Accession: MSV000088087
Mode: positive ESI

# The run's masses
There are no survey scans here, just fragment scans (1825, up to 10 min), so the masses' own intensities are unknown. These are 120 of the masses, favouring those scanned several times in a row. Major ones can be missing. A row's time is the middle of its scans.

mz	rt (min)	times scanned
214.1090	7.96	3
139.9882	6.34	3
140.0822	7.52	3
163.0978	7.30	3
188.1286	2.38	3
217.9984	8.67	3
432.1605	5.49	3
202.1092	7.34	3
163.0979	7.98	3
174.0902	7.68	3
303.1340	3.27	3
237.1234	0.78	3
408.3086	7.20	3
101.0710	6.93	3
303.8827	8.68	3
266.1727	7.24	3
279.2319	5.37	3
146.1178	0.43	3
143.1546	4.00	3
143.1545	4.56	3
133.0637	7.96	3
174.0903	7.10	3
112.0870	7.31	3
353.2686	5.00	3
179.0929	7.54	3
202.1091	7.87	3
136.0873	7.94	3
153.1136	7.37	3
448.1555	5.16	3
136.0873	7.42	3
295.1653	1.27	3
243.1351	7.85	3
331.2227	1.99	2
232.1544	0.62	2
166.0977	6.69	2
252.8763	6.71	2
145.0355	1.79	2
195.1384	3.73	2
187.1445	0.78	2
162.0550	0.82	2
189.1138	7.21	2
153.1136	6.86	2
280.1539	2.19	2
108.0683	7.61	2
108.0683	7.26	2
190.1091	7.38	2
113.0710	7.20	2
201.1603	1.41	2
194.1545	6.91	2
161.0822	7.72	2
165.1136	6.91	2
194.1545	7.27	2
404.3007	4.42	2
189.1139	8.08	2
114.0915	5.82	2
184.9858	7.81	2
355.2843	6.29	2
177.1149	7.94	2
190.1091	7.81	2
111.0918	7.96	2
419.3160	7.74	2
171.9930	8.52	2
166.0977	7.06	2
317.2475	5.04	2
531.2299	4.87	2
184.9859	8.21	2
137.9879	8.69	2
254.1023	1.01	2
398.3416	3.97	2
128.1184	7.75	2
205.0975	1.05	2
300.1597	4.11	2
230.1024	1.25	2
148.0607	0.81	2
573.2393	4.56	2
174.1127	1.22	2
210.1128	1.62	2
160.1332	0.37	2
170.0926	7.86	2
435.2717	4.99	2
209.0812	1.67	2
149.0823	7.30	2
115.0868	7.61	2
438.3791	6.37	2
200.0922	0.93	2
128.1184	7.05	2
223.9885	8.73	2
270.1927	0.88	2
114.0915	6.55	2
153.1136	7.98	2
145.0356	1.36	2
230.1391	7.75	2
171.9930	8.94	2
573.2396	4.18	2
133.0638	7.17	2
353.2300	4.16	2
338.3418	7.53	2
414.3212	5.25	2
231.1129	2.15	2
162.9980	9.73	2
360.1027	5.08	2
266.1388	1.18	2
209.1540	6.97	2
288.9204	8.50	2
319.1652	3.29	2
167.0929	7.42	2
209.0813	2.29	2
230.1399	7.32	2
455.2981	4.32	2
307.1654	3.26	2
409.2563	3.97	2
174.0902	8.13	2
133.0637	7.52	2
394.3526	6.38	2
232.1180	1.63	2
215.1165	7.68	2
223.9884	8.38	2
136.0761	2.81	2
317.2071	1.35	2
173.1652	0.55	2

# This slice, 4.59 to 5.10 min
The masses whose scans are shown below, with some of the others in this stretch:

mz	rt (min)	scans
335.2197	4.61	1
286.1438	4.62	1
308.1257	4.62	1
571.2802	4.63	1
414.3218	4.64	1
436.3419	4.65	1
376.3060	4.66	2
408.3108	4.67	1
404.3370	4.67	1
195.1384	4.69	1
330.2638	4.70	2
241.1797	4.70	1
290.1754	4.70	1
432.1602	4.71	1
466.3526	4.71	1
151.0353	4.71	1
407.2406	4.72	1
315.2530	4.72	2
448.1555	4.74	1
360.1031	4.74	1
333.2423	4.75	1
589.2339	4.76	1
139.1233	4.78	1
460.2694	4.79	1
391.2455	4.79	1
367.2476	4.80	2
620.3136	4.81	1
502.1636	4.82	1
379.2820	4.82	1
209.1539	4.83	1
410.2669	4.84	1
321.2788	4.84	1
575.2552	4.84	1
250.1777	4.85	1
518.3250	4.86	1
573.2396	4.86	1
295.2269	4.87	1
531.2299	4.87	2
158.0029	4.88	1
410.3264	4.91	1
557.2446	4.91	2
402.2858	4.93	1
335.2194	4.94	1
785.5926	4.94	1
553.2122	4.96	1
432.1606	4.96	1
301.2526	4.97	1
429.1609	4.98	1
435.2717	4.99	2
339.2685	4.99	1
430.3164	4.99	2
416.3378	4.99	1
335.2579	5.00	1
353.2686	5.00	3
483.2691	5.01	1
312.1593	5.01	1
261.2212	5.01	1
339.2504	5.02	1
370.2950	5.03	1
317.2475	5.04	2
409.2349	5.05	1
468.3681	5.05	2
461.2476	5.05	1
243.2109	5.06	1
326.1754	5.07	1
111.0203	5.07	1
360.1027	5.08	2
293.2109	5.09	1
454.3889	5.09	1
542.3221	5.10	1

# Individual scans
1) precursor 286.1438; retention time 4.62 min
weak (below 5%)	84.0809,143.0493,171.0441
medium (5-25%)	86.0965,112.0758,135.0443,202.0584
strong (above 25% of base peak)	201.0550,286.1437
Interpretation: Level 2: Piperine | C17H19NO3 | [M+H]+ | O=C(C=CC=Cc1ccc2c(c1)OCO2)N1CCCCC1.
Annotated peaks:
  m/z 286.1437 C17H20NO3+ (precursor)
  m/z 201.0550 C12H9O3+ from *C(=O)C=CC=Cc1ccc2c(c1)OCO2
  m/z 171.0441 C11H7O2+ (loss of C6H13NO)
  m/z 143.0493 C10H7O+ (loss of C7H13NO2)
  m/z 135.0443 C8H7O2+ (loss of C9H13NO)
  m/z 112.0758 C6H10NO+ from *C(=O)N1CCCCC1
  m/z 86.0965 C5H12N+ from *N1CCCCC1
  m/z 84.0809 C5H10N+ tetrahydropyridinium (piperidine type)

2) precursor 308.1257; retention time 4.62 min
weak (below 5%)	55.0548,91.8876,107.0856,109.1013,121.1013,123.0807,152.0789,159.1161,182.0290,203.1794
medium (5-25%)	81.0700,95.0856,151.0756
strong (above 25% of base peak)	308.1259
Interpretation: Elutes with scan 1, and together they fit one molecule, C17H19NO3, as [M+H]+ there and [M+Na]+ here. That would make the ion C17H19NNaO3+.
Annotated peaks:
  m/z 308.1259 C17H19NNaO3+ (precursor)
  m/z 159.1161 C12H15+ (loss of C5H4NNaO3)
  m/z 151.0756 C9H11O2+ (loss of C8H8NNaO)
  m/z 123.0807 C8H11O+ (loss of C9H8NNaO2)
  m/z 121.1013 C9H13+ (loss of C8H6NNaO3)
  m/z 109.1013 C8H13+ (loss of C9H6NNaO3)
  m/z 107.0856 C8H11+
  m/z 95.0856 C7H11+
  m/z 81.0700 C6H9+
  m/z 55.0548 C4H7+

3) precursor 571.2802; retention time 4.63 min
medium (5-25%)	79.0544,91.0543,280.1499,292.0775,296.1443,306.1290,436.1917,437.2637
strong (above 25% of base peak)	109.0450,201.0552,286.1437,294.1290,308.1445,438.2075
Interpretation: Elutes with scan 1, and the two masses fit one molecule, C17H19NO3, as [M+H]+ there and [2M+H]+ here. That would make the ion C34H39N2O6+.
Ranked candidates for C34H38N2O6 [M+H]+:
  O=C(C=CC1C(c2ccc3c(c2)OCO3)C(C=CC(=O)N2CCCCC2)C1c1ccc2c(c1)OCO2)N1CCCCC1: 0.18
  O=C(C=CC1C(c2ccc3c(c2)OCO3)C=CC(C(=O)N2CCCCC2)C1c1ccc2c(c1)OCO2)N1CCCCC1: 0.07
  Pipercyclobutanamide A(rel), O=C(C=CC1C(C=Cc2ccc3c(c2)OCO3)C(C(=O)N2CCCCC2)C1c1ccc2c(c1)OCO2)N1CCCCC1: 0.06
  none of these: 0.69
Annotated peaks:
  m/z 438.2075 C29H28NO3+ (loss of C5H11NO3)
  m/z 436.1917 C29H26NO3+ (loss of C5H13NO3)
  m/z 308.1445 C23H18N+
  m/z 306.1290 C23H16N+
  m/z 296.1443 C22H18N+
  m/z 294.1290 C22H16N+
  m/z 286.1437 C17H20NO3+
  m/z 201.0552 C12H9O3+
  m/z 91.0543 C7H7+
  m/z 79.0544 C6H7+

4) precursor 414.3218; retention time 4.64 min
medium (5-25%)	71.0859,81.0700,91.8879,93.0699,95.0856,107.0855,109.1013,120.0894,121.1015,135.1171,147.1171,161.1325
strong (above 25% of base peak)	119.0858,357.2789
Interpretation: Best ion formula, uncertain: C23H44NO5+. (p = 0.57).
Annotated peaks:
  m/z 161.1325 C12H17+
  m/z 147.1171 C11H15+
  m/z 135.1171 C10H15+
  m/z 121.1015 C9H13+
  m/z 119.0858 C9H11+
  m/z 109.1013 C8H13+
  m/z 107.0855 C8H11+
  m/z 95.0856 C7H11+
  m/z 93.0699 C7H9+
  m/z 81.0700 C6H9+
  m/z 71.0859 C5H11+

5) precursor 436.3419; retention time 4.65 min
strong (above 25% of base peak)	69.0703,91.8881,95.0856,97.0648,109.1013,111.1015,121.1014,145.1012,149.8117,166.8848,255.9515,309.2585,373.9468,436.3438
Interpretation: [M+NH4]+ of C26H42O4; a weak lead is Maxacalcitol, C=C1C(=CC=C2CCCC3(C)C2CCC3C(C)OCCC(C)(C)O)CC(O)CC1O or something close to it. (p = 0.55).
Ranked candidates for C26H42O4 [M+NH4]+:
  Maxacalcitol, C=C1C(=CC=C2CCCC3(C)C2CCC3C(C)OCCC(C)(C)O)CC(O)CC1O: 0.33
  none of these: 0.67
Annotated peaks:
  m/z 436.3438 C26H46NO4+ (precursor)
  m/z 309.2585 C23H33+
  m/z 145.1012 C11H13+
  m/z 121.1014 C9H13+
  m/z 109.1013 C8H13+
  m/z 97.0648 C6H9O+
  m/z 95.0856 C7H11+
  m/z 69.0703 C5H9+

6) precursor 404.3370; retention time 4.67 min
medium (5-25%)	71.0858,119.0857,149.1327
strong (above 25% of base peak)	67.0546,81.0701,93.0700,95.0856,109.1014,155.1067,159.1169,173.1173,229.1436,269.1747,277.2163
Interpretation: Likely formula C22H42O5 ([M+NH4]+, ion C22H46NO5+). (p = 0.73).
Annotated peaks:
  m/z 173.1173 C9H17O3+
  m/z 159.1169 C12H15+
  m/z 155.1067 C9H15O2+
  m/z 149.1327 C11H17+
  m/z 119.0857 C9H11+
  m/z 109.1014 C8H13+
  m/z 95.0856 C7H11+
  m/z 93.0700 C7H9+
  m/z 81.0701 C6H9+
  m/z 71.0858 C5H11+
  m/z 67.0546 C5H7+

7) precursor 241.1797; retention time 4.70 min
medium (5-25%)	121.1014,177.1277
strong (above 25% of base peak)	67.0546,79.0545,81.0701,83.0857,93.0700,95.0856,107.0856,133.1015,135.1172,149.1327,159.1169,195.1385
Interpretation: A weak lead: FA 12:2;O ethyl ester, C14H24O3, [M+H]+. (p = 0.57).
Annotated peaks:
  m/z 195.1385 C12H19O2+ (loss of C2H6O)
  m/z 177.1277 C12H17O+
  m/z 159.1169 C12H15+
  m/z 149.1327 C11H17+ (loss of C3H8O3)
  m/z 135.1172 C10H15+ (loss of C4H10O3)
  m/z 121.1014 C9H13+ (loss of C5H12O3)
  m/z 107.0856 C8H11+ (loss of C6H14O3)
  m/z 95.0856 C7H11+ (loss of C7H14O3)
  m/z 93.0700 C7H9+ (loss of C7H16O3)
  m/z 83.0857 C6H11+ (loss of C8H14O3)
  m/z 81.0701 C6H9+ (loss of C8H16O3)
  m/z 79.0545 C6H7+ (loss of C8H18O3)
  m/z 67.0546 C5H7+ (loss of C9H18O3)

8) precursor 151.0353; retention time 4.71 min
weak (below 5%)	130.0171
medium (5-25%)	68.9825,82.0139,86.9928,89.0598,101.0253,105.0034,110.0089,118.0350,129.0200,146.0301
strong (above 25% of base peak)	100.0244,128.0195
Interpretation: Probably not a sample metabolite as such: magnesium adduct ion, MgC5H7N2O2+. (p = 0.79)

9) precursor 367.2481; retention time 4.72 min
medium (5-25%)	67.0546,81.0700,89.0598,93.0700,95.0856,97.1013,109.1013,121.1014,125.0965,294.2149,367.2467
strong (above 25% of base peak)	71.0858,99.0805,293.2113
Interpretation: Ion formula C21H35O5+; adduct and structure open. (p = 0.96).
Annotated peaks:
  m/z 367.2467 C21H35O5+ (precursor)
  m/z 293.2113 C18H29O3+ (loss of C3H6O2)
  m/z 125.0965 C8H13O+
  m/z 121.1014 C9H13+
  m/z 109.1013 C8H13+
  m/z 99.0805 C6H11O+
  m/z 97.1013 C7H13+
  m/z 95.0856 C7H11+
  m/z 93.0700 C7H9+
  m/z 81.0700 C6H9+
  m/z 71.0858 C5H11+
  m/z 67.0546 C5H7+

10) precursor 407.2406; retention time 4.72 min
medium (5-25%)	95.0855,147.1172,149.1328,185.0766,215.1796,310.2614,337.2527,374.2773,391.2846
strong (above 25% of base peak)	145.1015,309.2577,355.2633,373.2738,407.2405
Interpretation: Fragments with one fitting formula: 149.1328 C11H17+, 147.1172 C11H15+, 145.1015 C11H13+, 95.0855 C7H11+. No confident formula. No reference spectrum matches.

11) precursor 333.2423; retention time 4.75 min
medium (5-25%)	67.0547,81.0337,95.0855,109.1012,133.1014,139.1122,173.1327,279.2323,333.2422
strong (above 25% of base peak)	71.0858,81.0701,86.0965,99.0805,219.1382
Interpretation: Fragments with one fitting formula: 173.1327 C13H17+, 139.1122 C9H15O+, 133.1014 C10H13+, 109.1012 C8H13+, 99.0805 C6H11O+, 95.0855 C7H11+, 86.0965 C5H12N+, 81.0701 C6H9+, 81.0337 C5H5O+, 71.0858 C5H11+, 67.0547 C5H7+. Commonly read as 86.0965 (leucine or isoleucine immonium), though other structures fit. No confident formula. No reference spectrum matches.

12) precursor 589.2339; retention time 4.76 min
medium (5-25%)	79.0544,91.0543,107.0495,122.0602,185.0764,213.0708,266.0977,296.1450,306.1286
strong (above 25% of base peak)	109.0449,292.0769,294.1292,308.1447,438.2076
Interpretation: Fragments with one fitting formula: 122.0602 C7H8NO+, 107.0495 C7H7O+, 91.0543 C7H7+, 79.0544 C6H7+. Commonly read as 91.0543 (benzyl or tropylium), though other structures fit. No confident formula. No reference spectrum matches.

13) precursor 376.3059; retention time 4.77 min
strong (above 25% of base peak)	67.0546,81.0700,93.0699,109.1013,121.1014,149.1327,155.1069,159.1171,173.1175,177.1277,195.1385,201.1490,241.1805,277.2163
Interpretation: Likely formula C20H38O5 ([M+NH4]+, ion C20H42NO5+). (p = 0.85).
Annotated peaks:
  m/z 277.2163 C18H29O2+
  m/z 201.1490 C11H21O3+ (loss of C9H21NO2)
  m/z 195.1385 C12H19O2+
  m/z 177.1277 C12H17O+
  m/z 173.1175 C9H17O3+
  m/z 159.1171 C12H15+
  m/z 155.1069 C9H15O2+
  m/z 149.1327 C11H17+
  m/z 121.1014 C9H13+
  m/z 109.1013 C8H13+
  m/z 93.0699 C7H9+
  m/z 81.0700 C6H9+
  m/z 67.0546 C5H7+

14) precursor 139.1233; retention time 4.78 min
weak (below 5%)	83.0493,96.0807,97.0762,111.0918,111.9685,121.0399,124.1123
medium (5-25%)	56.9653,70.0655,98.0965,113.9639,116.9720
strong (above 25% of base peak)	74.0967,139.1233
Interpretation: Best ion formula, uncertain: C8H15N2+. A better scan would help confirm this. (p = 0.72).
Annotated peaks:
  m/z 139.1233 C8H15N2+ (precursor)
  m/z 111.0918 C6H11N2+ (loss of C2H4)
  m/z 98.0965 C6H12N+ (loss of C2H3N)
  m/z 97.0762 C5H9N2+ (loss of C3H6)
  m/z 96.0807 C6H10N+ (loss of C2H5N)
  m/z 74.0967 C4H12N+ (loss of C4H3N)
  m/z 70.0655 C4H8N+ (loss of C4H7N)

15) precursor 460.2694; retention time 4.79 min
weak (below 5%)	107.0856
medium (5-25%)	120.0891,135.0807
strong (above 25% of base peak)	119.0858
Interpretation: Fragments with one fitting formula: 135.0807 C9H11O+, 119.0858 C9H11+. No confident formula. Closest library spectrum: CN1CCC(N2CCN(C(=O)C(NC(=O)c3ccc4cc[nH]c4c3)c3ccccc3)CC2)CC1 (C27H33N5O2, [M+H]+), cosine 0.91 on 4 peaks; too weak to name it.

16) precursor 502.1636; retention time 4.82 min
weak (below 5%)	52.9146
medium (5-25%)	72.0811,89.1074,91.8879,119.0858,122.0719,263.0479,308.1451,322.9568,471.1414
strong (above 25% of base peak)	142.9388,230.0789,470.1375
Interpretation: Neutral losses: CH4O to 470.1375. Fragments with one fitting formula: 119.0858 C9H11+, 89.1074 C4H13N2+, 72.0811 C4H10N+. No confident formula. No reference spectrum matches.

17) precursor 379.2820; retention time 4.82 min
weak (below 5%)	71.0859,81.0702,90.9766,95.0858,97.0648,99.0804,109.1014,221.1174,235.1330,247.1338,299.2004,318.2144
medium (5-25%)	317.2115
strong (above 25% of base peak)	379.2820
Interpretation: Fragments with one fitting formula: 109.1014 C8H13+, 99.0804 C6H11O+, 97.0648 C6H9O+, 95.0858 C7H11+, 81.0702 C6H9+, 71.0859 C5H11+. No confident formula. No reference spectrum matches.

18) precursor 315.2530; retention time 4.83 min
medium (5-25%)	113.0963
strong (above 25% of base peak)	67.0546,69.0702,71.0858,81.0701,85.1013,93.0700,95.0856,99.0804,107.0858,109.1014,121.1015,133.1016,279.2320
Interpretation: Likely formula C18H34O4 ([M+H]+, ion C18H35O4+). (p = 0.93).
Annotated peaks:
  m/z 279.2320 C18H31O2+ (loss of 2 H2O)
  m/z 133.1016 C10H13+
  m/z 121.1015 C9H13+
  m/z 113.0963 C7H13O+
  m/z 109.1014 C8H13+
  m/z 107.0858 C8H11+
  m/z 99.0804 C6H11O+
  m/z 95.0856 C7H11+
  m/z 93.0700 C7H9+
  m/z 85.1013 C6H13+
  m/z 81.0701 C6H9+
  m/z 71.0858 C5H11+
  m/z 69.0702 C5H9+
  m/z 67.0546 C5H7+

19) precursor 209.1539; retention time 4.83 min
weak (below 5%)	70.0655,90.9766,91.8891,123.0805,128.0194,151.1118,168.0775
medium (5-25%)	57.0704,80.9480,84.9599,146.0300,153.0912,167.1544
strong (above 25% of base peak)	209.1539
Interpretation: Neutral losses: C4H8 to 153.0912. Fragments with one fitting formula: 167.1544 C10H19N2+, 151.1118 C10H15O+, 123.0805 C8H11O+, 57.0704 C4H9+. No confident formula. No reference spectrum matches.

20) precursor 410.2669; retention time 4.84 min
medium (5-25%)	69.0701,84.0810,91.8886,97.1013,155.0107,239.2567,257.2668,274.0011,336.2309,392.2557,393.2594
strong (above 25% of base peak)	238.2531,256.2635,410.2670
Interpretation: [M+H]+ of LPE O-14:1, C19H40NO6P. (p = 0.92).
Annotated peaks:
  m/z 410.2670 C19H41NO6P+ (precursor)
  m/z 392.2557 C19H39NO5P+ (loss of H2O)
  m/z 336.2309 C16H35NO4P+ (loss of C3H6O2)
  m/z 256.2635 C16H34NO+ (loss of C3H7O5P)
  m/z 238.2531 C16H32N+ (loss of C3H9O6P)
  m/z 155.0107 C3H8O5P+
  m/z 97.1013 C7H13+
  m/z 84.0810 C5H10N+
  m/z 69.0701 C5H9+

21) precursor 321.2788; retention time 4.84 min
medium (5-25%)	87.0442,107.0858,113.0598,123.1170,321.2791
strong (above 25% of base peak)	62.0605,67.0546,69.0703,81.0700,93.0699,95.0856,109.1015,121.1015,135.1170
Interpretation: A weak lead: FA 20:2;O methyl ester, C21H38O3, [M+H-H2O]+. (p = 0.80).
Annotated peaks:
  m/z 321.2791 C21H37O2+ (precursor)
  m/z 135.1170 C10H15+ (loss of C11H22O2)
  m/z 123.1170 C9H15+ (loss of C12H22O2)
  m/z 121.1015 C9H13+
  m/z 113.0598 C6H9O2+
  m/z 109.1015 C8H13+
  m/z 107.0858 C8H11+
  m/z 95.0856 C7H11+
  m/z 93.0699 C7H9+
  m/z 87.0442 C4H7O2+
  m/z 81.0700 C6H9+
  m/z 69.0703 C5H9+
  m/z 67.0546 C5H7+

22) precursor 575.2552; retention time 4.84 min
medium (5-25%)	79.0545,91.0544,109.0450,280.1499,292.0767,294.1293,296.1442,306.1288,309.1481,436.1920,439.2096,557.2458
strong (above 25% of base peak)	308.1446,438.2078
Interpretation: Likely formula C33H35FN2O6 ([M+H]+, ion C33H36FN2O6+). (p = 0.96).
Annotated peaks:
  m/z 557.2458 C33H34FN2O5+ (loss of H2O)
  m/z 294.1293 C19H17FNO+
  m/z 280.1499 C19H19FN+
  m/z 109.0450 C7H6F+
  m/z 91.0544 C7H7+

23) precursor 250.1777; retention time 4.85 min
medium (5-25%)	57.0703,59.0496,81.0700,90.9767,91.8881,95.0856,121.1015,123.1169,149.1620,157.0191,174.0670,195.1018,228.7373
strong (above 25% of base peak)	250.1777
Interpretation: Ion formula C13H25NNaO2+; adduct and structure open. This ion alone may not settle the call.

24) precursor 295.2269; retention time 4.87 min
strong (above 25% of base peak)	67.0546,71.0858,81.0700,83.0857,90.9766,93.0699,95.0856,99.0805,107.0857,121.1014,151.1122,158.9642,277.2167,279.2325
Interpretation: Likely formula C18H30O3 ([M+H]+, ion C18H31O3+). (p = 0.84).
Annotated peaks:
  m/z 277.2167 C18H29O2+ (loss of H2O)
  m/z 151.1122 C10H15O+ (loss of C8H16O2)
  m/z 121.1014 C9H13+ (loss of C9H18O3)
  m/z 107.0857 C8H11+ (loss of C10H20O3)
  m/z 99.0805 C6H11O+ (loss of C12H20O2)
  m/z 95.0856 C7H11+
  m/z 93.0699 C7H9+
  m/z 83.0857 C6H11+
  m/z 81.0700 C6H9+
  m/z 71.0858 C5H11+
  m/z 67.0546 C5H7+

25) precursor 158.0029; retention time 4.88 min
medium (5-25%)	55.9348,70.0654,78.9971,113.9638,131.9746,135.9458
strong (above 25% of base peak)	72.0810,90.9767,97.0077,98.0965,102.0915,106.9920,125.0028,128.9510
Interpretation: No confident formula. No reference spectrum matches.

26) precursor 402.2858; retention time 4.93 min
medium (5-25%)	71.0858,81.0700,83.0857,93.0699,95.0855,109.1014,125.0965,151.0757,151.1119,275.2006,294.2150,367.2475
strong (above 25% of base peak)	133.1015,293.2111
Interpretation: A weak lead: MG 18:3;O2, C21H36O6, [M+NH4]+. (p = 0.51).
Annotated peaks:
  m/z 367.2475 C21H35O5+ (loss of H2O + NH3)
  m/z 293.2111 C18H29O3+
  m/z 275.2006 C18H27O2+
  m/z 151.1119 C10H15O+
  m/z 151.0757 C9H11O2+
  m/z 133.1015 C10H13+
  m/z 125.0965 C8H13O+
  m/z 109.1014 C8H13+
  m/z 95.0855 C7H11+
  m/z 93.0699 C7H9+
  m/z 83.0857 C6H11+
  m/z 81.0700 C6H9+
  m/z 71.0858 C5H11+

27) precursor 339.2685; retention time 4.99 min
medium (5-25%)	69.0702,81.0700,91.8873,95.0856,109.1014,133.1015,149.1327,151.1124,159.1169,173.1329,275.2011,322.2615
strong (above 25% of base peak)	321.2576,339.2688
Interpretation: Best ion formula, uncertain: C24H35O+. (p = 0.57).
Annotated peaks:
  m/z 339.2688 C24H35O+ (precursor)
  m/z 321.2576 C24H33+ (loss of H2O)
  m/z 173.1329 C13H17+ (loss of C11H18O)
  m/z 159.1169 C12H15+ (loss of C12H20O)
  m/z 151.1124 C10H15O+ (loss of C14H20)
  m/z 149.1327 C11H17+ (loss of C13H18O)
  m/z 133.1015 C10H13+
  m/z 109.1014 C8H13+
  m/z 95.0856 C7H11+
  m/z 81.0700 C6H9+
  m/z 69.0702 C5H9+

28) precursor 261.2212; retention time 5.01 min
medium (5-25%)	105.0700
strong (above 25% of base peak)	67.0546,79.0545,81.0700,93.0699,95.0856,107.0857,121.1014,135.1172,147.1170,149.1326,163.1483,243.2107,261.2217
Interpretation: Ion formula C18H29O+; adduct and structure open. (p = 1.00).
Annotated peaks:
  m/z 261.2217 C18H29O+ (precursor)
  m/z 243.2107 C18H27+ (loss of H2O)
  m/z 163.1483 C12H19+ (loss of C6H10O)
  m/z 149.1326 C11H17+ (loss of C7H12O)
  m/z 147.1170 C11H15+ (loss of C7H14O)
  m/z 135.1172 C10H15+ (loss of C8H14O)
  m/z 121.1014 C9H13+ (loss of C9H16O)
  m/z 107.0857 C8H11+ (loss of C10H18O)
  m/z 105.0700 C8H9+ (loss of C10H20O)
  m/z 95.0856 C7H11+ (loss of C11H18O)
  m/z 93.0699 C7H9+ (loss of C11H20O)
  m/z 81.0700 C6H9+ (loss of C12H20O)
  m/z 79.0545 C6H7+ (loss of C12H22O)
  m/z 67.0546 C5H7+ (loss of C13H22O)

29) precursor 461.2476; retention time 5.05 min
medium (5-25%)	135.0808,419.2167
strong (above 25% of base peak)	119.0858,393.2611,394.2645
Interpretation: Fragments with one fitting formula: 135.0808 C9H11O+, 119.0858 C9H11+. No confident formula. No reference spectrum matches.

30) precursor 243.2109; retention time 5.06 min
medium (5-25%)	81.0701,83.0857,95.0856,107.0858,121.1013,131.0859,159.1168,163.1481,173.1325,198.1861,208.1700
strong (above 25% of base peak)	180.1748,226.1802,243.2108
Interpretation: Ion formula C18H27+; adduct and structure open. This ion alone may not settle the call.

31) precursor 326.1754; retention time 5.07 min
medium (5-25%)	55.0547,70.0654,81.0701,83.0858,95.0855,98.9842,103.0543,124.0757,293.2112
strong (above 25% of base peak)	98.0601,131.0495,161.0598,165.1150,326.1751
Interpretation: Ion formula C20H24NO3+; adduct and structure open. (p = 1.00).
Annotated peaks:
  m/z 326.1751 C20H24NO3+ (precursor)
  m/z 165.1150 C10H15NO+•
  m/z 161.0598 C10H9O2+ (loss of C10H15NO)
  m/z 131.0495 C9H7O+ (loss of C11H17NO2)
  m/z 124.0757 C7H10NO+
  m/z 103.0543 C8H7+
  m/z 98.0601 C5H8NO+
  m/z 95.0855 C7H11+
  m/z 83.0858 C6H11+
  m/z 81.0701 C6H9+
  m/z 70.0654 C4H8N+
  m/z 55.0547 C4H7+

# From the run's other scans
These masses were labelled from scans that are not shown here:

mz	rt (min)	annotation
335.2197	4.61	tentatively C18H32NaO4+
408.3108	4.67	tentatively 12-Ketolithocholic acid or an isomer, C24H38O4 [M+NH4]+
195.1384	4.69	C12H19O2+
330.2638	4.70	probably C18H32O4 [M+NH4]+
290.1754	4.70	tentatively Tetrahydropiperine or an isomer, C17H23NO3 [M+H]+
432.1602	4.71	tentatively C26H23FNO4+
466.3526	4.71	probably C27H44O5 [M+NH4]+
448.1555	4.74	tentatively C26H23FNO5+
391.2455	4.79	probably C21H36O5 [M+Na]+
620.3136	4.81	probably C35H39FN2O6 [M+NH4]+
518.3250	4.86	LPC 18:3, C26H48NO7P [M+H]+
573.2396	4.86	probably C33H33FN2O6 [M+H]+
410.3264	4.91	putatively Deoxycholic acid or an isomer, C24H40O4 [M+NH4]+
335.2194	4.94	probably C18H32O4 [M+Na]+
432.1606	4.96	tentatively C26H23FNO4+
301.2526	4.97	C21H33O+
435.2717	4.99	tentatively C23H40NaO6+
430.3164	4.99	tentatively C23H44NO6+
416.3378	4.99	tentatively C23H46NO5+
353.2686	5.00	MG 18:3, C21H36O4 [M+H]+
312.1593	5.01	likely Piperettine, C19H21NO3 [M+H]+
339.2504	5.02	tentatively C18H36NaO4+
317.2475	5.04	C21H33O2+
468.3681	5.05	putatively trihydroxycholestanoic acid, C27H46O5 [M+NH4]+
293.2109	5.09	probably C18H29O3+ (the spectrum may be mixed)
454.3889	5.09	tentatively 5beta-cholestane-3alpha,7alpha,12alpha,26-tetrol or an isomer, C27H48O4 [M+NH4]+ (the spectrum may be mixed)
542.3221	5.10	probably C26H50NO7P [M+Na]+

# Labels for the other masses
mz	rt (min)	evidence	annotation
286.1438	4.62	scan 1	putatively Piperine, C17H19NO3 [M+H]+
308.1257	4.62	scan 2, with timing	probably [M+Na]+ of the molecule that gives 286.1438 (putatively Piperine)
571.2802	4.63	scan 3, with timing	probably [2M+H]+ of the molecule that gives 286.1438 (putatively Piperine)
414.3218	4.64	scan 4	tentatively C23H44NO5+
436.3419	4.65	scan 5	tentatively Maxacalcitol or an isomer, C26H42O4 [M+NH4]+
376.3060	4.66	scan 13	probably C20H38O5 [M+NH4]+
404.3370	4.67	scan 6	probably C22H42O5 [M+NH4]+
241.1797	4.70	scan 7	tentatively FA 12:2;O ethyl ester, C14H24O3 [M+H]+
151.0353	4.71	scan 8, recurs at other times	probably a magnesium adduct ion (perhaps background, or a peak's tail)
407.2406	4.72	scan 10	unassigned
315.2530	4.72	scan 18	probably C18H34O4 [M+H]+
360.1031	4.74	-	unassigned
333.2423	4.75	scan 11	unassigned
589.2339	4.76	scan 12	unassigned
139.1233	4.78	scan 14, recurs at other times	tentatively C8H15N2+ (perhaps background, or a peak's tail)
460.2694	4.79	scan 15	unassigned
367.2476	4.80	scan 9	C21H35O5+
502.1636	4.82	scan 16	unassigned
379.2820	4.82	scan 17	unassigned
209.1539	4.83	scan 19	unassigned
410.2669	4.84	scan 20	LPE O-14:1, C19H40NO6P [M+H]+
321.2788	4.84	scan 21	tentatively FA 20:2;O methyl ester, C21H38O3 [M+H-H2O]+
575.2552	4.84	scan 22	probably C33H35FN2O6 [M+H]+
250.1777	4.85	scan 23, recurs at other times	probably C13H25NNaO2+ (perhaps background, or a peak's tail)
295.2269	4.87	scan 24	probably C18H30O3 [M+H]+
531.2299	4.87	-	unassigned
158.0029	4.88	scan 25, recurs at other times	unassigned (perhaps background, or a peak's tail)
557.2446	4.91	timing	probably [M+H-H2O]+ of the molecule that gives 575.2552 (C33H35FN2O6)
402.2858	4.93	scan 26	tentatively MG 18:3;O2, C21H36O6 [M+NH4]+
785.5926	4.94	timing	probably [2M+H]+ of the molecule that gives 410.3264 (putatively Deoxycholic acid or an isomer)
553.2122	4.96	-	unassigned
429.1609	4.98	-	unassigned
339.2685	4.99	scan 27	tentatively C24H35O+
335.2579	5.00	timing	probably [M+H-H2O]+ of the molecule that gives 353.2686 (MG 18:3)
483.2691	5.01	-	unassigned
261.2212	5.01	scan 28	C18H29O+
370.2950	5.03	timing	probably [M+NH4]+ of the molecule that gives 353.2686 (MG 18:3)
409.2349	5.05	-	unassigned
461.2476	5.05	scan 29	unassigned
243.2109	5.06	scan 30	probably C18H27+
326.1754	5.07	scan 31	C20H24NO3+
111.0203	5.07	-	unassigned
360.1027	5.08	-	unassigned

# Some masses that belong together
- At 4.62 min, 3 masses probably come from one molecule, putatively Piperine (C17H19NO3): 286.1438 [M+H]+, 308.1257 [M+Na]+ and 571.2802 [2M+H]+.
- At 4.84 min, 2 masses probably come from one molecule, C33H35FN2O6: 575.2552 [M+H]+ and 557.2446 [M+H-H2O]+.
- At 4.91 min, 2 masses probably come from one molecule, putatively Deoxycholic acid or an isomer (C24H40O4): 410.3264 [M+NH4]+ and 785.5926 [2M+H]+.
- At 5.00 min, 3 masses probably come from one molecule, MG 18:3 (C21H36O4): 353.2686 [M+H]+, 370.2950 [M+NH4]+ and 335.2579 [M+H-H2O]+.